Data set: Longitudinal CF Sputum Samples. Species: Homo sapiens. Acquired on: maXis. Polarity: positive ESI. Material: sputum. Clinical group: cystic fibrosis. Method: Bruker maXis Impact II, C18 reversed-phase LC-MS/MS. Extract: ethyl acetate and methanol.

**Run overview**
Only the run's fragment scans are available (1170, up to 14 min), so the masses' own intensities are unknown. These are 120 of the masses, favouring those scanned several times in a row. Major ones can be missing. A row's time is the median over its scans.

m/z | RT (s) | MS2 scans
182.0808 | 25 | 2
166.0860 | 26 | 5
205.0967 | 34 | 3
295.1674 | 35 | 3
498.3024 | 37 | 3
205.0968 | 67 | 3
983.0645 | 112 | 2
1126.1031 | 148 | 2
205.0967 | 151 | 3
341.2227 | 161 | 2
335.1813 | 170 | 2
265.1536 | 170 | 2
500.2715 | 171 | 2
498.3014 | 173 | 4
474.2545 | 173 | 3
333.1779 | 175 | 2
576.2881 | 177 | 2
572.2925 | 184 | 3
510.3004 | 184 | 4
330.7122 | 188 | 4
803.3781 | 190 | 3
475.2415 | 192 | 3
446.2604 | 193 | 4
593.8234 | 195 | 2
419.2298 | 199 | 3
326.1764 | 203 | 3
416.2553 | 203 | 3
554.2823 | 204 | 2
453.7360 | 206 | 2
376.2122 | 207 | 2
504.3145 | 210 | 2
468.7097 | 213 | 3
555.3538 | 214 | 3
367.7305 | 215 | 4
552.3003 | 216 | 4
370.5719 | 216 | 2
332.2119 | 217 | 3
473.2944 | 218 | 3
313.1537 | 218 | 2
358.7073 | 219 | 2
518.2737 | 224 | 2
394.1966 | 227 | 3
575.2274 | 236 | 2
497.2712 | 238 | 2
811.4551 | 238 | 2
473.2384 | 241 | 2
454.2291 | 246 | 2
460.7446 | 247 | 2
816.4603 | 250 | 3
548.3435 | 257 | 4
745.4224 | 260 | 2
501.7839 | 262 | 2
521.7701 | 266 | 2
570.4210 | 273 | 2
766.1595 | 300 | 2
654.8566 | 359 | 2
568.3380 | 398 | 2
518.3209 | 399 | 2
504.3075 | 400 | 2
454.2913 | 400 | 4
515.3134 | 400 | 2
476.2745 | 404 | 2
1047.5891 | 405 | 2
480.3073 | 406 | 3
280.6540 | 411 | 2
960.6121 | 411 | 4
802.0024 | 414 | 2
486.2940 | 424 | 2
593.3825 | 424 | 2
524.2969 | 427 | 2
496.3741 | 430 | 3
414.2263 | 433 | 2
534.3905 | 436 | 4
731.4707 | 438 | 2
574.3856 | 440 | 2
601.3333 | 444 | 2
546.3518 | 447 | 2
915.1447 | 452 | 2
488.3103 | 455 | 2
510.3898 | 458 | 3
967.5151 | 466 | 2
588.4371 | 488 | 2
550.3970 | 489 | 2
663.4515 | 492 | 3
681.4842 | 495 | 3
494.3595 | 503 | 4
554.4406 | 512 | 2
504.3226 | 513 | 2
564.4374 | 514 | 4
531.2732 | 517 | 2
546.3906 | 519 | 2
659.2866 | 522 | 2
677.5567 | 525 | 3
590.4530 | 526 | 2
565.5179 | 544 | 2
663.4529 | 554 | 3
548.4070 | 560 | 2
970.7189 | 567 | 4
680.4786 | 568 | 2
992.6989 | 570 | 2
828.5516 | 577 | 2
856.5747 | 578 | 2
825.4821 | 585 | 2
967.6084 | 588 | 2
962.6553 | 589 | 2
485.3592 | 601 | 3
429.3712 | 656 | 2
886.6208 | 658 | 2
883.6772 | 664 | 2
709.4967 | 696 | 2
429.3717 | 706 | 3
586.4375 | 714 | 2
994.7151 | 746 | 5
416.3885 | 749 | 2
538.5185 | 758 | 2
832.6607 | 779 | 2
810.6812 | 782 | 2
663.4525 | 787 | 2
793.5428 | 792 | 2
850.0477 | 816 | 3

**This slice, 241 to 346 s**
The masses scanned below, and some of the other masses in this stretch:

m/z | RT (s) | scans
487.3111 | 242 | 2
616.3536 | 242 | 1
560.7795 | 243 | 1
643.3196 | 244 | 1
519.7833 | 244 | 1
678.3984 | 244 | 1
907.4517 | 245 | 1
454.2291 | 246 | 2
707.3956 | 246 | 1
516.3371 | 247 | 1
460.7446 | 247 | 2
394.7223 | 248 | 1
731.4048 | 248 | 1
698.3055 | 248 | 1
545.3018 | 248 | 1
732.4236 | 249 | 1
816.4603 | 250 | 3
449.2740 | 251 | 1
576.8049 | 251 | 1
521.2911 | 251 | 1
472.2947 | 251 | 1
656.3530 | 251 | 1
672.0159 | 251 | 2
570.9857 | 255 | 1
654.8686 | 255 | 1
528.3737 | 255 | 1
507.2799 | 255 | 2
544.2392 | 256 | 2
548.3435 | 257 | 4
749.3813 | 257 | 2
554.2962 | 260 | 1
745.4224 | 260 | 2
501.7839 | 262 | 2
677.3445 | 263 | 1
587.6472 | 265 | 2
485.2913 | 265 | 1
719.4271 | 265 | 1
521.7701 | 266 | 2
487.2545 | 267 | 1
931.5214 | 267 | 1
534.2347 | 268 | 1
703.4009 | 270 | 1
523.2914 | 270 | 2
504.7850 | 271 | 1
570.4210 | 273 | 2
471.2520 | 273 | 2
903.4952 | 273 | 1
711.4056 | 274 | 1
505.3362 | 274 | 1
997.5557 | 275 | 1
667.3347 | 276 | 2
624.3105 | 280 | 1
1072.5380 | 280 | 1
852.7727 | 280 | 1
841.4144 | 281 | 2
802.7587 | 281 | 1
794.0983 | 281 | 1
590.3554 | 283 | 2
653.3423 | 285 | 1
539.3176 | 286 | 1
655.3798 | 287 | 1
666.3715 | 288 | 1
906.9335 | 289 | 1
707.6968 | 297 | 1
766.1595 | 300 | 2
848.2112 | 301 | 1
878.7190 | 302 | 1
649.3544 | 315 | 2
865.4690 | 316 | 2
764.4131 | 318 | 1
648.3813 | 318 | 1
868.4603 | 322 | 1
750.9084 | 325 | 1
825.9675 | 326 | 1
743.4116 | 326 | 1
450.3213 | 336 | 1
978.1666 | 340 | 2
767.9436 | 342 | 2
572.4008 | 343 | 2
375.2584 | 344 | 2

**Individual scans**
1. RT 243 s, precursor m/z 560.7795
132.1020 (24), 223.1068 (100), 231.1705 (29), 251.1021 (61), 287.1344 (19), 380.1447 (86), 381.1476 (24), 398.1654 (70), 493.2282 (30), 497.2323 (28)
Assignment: Fragments with one fitting formula: 132.1020 C6H14NO2+.

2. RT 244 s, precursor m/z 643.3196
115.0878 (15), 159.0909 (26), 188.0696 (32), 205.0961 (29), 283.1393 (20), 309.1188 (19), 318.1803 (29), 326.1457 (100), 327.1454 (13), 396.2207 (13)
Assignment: Ion formula probably C30H43N8O8+.
Peak formulas, by exact mass: 326.1457 = C13H20N5O5+; 318.1803 = C17H24N3O3+; 309.1188 = C13H17N4O5+; 283.1393 = C12H19N4O4+; 205.0961 = C11H13N2O2+; 188.0696 = C11H10NO2+; 159.0909 = C10H11N2+

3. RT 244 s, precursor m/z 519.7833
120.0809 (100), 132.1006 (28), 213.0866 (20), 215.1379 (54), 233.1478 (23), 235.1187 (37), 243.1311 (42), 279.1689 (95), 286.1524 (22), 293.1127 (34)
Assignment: Fragments with one fitting formula: 120.0809 C8H10N+.

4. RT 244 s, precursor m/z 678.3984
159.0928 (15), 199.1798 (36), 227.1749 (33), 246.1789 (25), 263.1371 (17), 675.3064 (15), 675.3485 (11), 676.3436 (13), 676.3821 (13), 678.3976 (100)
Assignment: No confident match or formula.

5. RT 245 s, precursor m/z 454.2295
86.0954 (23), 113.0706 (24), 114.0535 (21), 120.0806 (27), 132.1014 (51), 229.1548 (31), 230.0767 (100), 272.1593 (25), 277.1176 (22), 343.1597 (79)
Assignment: Fragments with one fitting formula: 132.1014 C6H14NO2+, 120.0806 C8H10N+, 113.0706 C5H9N2O+.

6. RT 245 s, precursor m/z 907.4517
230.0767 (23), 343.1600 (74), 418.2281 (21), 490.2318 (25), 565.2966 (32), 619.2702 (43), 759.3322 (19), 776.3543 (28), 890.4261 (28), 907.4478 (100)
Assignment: Neutral losses: NH3 to 890.4261.

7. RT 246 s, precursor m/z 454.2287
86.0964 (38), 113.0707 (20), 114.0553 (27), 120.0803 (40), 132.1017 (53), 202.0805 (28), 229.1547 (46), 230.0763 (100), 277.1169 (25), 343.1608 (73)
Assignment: Fragments with one fitting formula: 132.1017 C6H14NO2+, 120.0803 C8H10N+, 114.0553 C5H8NO2+, 113.0707 C5H9N2O+, 86.0964 C5H12N+.

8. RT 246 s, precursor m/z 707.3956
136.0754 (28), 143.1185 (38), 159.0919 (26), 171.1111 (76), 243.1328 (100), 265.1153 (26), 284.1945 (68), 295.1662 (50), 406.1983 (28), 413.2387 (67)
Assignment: [M+H]+ of C34H54N6O10; a weak lead is CC(C)CC(N)C(=O)NC(C(=O)NC(CCC(=O)O)C(=O)NC(C)C(=O)NC(CC(C)C)C(=O)NC(Cc1ccc(O)cc1)C(=O)O)C(C)C or something close to it.
Peak formulas, by exact mass: 406.1983 = C22H30O7+•; 295.1662 = C16H19N6+; 284.1945 = C12H24N6O2+•; 243.1328 = C11H19N2O4+; 159.0919 = C10H11N2+; 143.1185 = C7H15N2O+; 136.0754 = C8H10NO+

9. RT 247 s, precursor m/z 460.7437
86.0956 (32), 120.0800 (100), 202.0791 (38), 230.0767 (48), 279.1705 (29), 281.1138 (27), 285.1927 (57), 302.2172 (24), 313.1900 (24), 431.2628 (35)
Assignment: Fragments with one fitting formula: 120.0800 C8H10N+, 86.0956 C5H12N+.

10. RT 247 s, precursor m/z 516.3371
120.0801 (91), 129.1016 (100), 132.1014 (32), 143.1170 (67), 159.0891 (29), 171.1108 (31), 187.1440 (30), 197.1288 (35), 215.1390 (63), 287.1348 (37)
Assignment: Ion formula probably C24H46N5O7+. A better scan would help confirm this.
Peak formulas, by exact mass: 287.1348 = C11H19N4O5+; 215.1390 = C10H19N2O3+; 197.1288 = C10H17N2O2+; 187.1440 = C9H19N2O2+; 143.1170 = C7H15N2O+; 132.1014 = C6H14NO2+; 129.1016 = C6H13N2O+; 120.0801 = C8H10N+

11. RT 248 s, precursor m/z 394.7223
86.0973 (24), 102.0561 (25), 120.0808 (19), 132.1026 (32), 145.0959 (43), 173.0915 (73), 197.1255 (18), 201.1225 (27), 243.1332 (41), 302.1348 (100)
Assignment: Fragments with one fitting formula: 173.0915 C7H13N2O3+, 120.0808 C8H10N+.

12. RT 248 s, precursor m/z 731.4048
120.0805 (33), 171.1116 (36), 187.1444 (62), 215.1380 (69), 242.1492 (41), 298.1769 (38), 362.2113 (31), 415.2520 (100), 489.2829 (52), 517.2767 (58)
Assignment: Ion formula probably C35H55N8O9+. A better scan would help confirm this.
Peak formulas, by exact mass: 489.2829 = C28H41O7+; 362.2113 = C24H28NO2+; 298.1769 = C15H20N7+; 242.1492 = C11H20N3O3+; 215.1380 = C10H19N2O3+; 187.1444 = C9H19N2O2+; 171.1116 = C8H15N2O2+; 120.0805 = C8H10N+

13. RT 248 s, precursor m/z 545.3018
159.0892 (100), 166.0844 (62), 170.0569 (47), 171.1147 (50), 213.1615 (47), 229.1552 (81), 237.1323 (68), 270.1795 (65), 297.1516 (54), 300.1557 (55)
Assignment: No annotation.

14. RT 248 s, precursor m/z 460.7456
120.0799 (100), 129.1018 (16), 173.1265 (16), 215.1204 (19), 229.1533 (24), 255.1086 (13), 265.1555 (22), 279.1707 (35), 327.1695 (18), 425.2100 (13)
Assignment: Fragments with one fitting formula: 129.1018 C6H13N2O+, 120.0799 C8H10N+.

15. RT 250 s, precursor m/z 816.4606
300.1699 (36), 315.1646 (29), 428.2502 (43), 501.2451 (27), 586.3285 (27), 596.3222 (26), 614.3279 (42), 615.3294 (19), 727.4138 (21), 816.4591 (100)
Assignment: Unknown.

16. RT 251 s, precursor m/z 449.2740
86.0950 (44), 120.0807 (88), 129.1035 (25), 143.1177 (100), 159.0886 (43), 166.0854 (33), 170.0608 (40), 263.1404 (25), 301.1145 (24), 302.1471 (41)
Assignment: Likely formula C23H36N4O5 ([M+H]+, ion C23H37N4O5+). A better scan would help confirm this.
Peak formulas, by exact mass: 166.0854 = C9H12NO2+; 143.1177 = C7H15N2O+; 120.0807 = C8H10N+

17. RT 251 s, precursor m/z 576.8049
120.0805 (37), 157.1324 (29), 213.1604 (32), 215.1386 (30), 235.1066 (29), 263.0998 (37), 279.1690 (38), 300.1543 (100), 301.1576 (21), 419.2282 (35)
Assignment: Fragments with one fitting formula: 120.0805 C8H10N+.

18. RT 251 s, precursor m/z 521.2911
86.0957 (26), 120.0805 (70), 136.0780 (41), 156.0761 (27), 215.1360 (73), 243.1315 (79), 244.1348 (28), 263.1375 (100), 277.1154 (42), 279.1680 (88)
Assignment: Fragments with one fitting formula: 156.0761 C6H10N3O2+, 120.0805 C8H10N+, 86.0957 C5H12N+.

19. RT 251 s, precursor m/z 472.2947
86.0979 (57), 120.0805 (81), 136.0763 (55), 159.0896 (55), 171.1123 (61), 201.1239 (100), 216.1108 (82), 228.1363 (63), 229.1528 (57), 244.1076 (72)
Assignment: Fragments with one fitting formula: 171.1123 C8H15N2O2+, 120.0805 C8H10N+.

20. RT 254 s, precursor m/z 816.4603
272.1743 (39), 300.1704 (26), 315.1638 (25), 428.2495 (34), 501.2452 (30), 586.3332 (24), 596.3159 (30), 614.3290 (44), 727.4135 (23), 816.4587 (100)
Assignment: Ion formula probably C39H62N9O10+.
Peak formulas, by exact mass: 816.4587 = precursor; 727.4135 = C36H55N8O8+ (loss of C3H7NO2); 501.2452 = C24H33N6O6+; 315.1638 = C12H27O9+; 300.1704 = C17H22N3O2+; 272.1743 = C16H22N3O+

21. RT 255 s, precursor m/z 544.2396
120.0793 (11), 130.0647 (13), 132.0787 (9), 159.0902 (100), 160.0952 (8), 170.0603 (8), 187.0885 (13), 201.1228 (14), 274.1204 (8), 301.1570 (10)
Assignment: Likely formula C26H33N5O8 ([M+H]+, ion C26H34N5O8+).

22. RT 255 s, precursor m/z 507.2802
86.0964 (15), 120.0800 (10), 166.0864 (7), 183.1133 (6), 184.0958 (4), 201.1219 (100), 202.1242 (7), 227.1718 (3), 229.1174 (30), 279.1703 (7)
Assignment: The ion is C25H39N4O7+.

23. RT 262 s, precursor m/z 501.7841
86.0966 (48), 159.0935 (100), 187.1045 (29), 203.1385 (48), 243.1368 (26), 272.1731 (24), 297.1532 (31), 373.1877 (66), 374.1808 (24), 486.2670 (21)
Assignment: Fragments with one fitting formula: 86.0966 C5H12N+.

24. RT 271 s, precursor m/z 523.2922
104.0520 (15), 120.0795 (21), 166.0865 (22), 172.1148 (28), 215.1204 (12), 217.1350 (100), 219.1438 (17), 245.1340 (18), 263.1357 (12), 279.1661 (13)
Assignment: Ion formula probably C26H43N4O5S+. A better scan would help confirm this.

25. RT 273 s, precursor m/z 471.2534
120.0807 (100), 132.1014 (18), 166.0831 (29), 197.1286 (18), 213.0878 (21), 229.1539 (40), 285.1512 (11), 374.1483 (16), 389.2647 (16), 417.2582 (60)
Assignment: Fragments with one fitting formula: 132.1014 C6H14NO2+, 120.0807 C8H10N+.

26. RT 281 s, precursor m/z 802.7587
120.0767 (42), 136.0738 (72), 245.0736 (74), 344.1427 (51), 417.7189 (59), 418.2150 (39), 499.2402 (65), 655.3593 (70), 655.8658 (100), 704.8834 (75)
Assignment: Unknown.

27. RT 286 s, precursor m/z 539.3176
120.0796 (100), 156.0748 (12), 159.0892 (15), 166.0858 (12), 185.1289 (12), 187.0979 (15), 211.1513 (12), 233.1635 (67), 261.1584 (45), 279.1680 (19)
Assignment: Not annotated.

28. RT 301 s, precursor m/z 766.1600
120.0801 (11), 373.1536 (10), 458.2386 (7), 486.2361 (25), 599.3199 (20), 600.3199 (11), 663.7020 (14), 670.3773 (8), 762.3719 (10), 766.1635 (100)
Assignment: Fragments with one fitting formula: 120.0801 C8H10N+.

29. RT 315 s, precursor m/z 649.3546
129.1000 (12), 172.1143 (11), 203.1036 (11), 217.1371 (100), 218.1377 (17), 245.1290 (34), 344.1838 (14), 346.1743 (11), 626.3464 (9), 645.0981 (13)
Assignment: Not annotated.

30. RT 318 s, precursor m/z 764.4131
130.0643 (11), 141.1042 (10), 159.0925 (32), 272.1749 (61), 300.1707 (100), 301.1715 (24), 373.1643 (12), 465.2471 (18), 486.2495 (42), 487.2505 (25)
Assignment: Likely formula C43H53N7O6 ([M+H]+, ion C43H54N7O6+). Likely class: Polypeptides.
Peak formulas, by exact mass: 487.2505 = C34H33NO2+•; 486.2495 = C28H32N5O3+; 300.1707 = C17H22N3O2+; 272.1749 = C16H22N3O+; 130.0643 = C9H8N+

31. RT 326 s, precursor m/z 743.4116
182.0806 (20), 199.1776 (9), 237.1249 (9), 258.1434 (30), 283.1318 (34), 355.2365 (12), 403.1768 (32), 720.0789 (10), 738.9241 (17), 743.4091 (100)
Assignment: Unassigned.

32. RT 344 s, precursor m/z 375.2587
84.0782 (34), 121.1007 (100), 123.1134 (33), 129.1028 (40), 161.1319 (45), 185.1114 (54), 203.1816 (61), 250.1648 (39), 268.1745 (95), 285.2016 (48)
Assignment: Fragments with one fitting formula: 161.1319 C12H17+, 121.1007 C9H13+.

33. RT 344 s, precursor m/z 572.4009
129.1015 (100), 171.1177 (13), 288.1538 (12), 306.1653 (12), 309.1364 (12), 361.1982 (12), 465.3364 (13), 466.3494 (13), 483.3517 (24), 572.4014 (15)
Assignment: Likely formula C28H53N5O7 ([M+H]+, ion C28H54N5O7+). Likely class: Polypeptides. A better scan would help confirm this.
Possible structures for C28H53N5O7 [M+H]+ (probability): CCCCCCCCCCCCCC(=O)NCC(=O)NC(CCCCN)C(=O)NC(CO)C(=O)NC(C)C(=O)O (in silico), p=0.11; not listed, p=0.89
Peak formulas, by exact mass: 572.4014 = precursor; 483.3517 = C25H47N4O5+ (loss of C3H7NO2); 466.3494 = C25H46N4O4+•; 309.1364 = C19H19NO3+•; 306.1653 = C12H24N3O6+; 288.1538 = C12H22N3O5+; 129.1015 = C6H13N2O+

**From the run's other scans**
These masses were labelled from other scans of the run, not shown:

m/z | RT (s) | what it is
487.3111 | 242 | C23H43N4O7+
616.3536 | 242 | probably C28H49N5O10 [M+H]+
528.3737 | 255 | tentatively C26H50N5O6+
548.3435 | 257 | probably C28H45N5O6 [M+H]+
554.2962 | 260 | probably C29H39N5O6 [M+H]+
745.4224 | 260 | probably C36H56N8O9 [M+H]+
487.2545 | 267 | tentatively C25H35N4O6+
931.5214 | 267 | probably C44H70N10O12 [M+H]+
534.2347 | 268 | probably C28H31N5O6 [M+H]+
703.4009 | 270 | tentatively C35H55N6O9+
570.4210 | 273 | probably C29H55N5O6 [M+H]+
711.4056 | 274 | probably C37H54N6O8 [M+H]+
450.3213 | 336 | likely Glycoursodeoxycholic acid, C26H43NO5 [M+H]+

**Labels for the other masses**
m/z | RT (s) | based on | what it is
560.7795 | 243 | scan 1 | no label
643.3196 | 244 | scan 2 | tentatively C30H43N8O8+
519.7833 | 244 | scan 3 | no label
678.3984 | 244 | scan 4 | no label
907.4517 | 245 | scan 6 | no label
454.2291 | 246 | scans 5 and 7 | no label
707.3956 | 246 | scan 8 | tentatively CC(C)CC(N)C(=O)NC(C(=O)NC(CCC(=O)O)C(=O)NC(C)C(=O)NC(CC(C)C)C(=O)NC(Cc1ccc(O)cc1)C(=O)O)C(C)C or an isomer, C34H54N6O10 [M+H]+
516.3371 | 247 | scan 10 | tentatively C24H46N5O7+
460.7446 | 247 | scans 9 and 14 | no label
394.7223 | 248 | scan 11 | no label
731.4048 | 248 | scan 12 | tentatively C35H55N8O9+
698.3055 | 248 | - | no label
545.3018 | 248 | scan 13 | no label
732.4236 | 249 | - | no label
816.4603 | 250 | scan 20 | tentatively C39H62N9O10+
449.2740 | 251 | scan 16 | probably C23H36N4O5 [M+H]+
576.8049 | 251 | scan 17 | no label
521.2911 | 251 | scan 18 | no label
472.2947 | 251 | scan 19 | no label
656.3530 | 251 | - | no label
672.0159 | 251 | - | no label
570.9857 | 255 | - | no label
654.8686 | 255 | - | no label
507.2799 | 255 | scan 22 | probably C25H39N4O7+
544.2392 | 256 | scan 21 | probably C26H33N5O8 [M+H]+
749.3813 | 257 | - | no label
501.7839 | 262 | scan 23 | no label
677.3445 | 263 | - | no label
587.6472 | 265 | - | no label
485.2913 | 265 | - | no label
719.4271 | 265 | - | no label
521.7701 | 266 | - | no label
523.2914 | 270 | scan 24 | tentatively C26H43N4O5S+
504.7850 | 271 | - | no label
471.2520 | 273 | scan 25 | no label
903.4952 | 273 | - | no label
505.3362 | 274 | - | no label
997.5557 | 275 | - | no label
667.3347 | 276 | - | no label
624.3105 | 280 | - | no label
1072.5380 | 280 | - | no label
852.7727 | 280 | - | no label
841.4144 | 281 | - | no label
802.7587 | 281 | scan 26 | no label
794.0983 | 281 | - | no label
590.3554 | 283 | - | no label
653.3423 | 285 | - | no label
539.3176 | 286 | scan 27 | no label
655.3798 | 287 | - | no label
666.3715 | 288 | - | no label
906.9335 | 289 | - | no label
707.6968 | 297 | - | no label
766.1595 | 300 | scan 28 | no label
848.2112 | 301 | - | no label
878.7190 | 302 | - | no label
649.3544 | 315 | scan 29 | no label
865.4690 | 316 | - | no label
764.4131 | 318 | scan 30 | probably C43H53N7O6 [M+H]+
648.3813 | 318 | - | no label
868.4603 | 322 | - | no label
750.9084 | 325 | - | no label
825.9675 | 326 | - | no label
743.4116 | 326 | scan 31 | no label
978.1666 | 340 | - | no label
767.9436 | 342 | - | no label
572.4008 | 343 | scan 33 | probably C28H53N5O7 [M+H]+
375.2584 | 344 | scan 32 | no label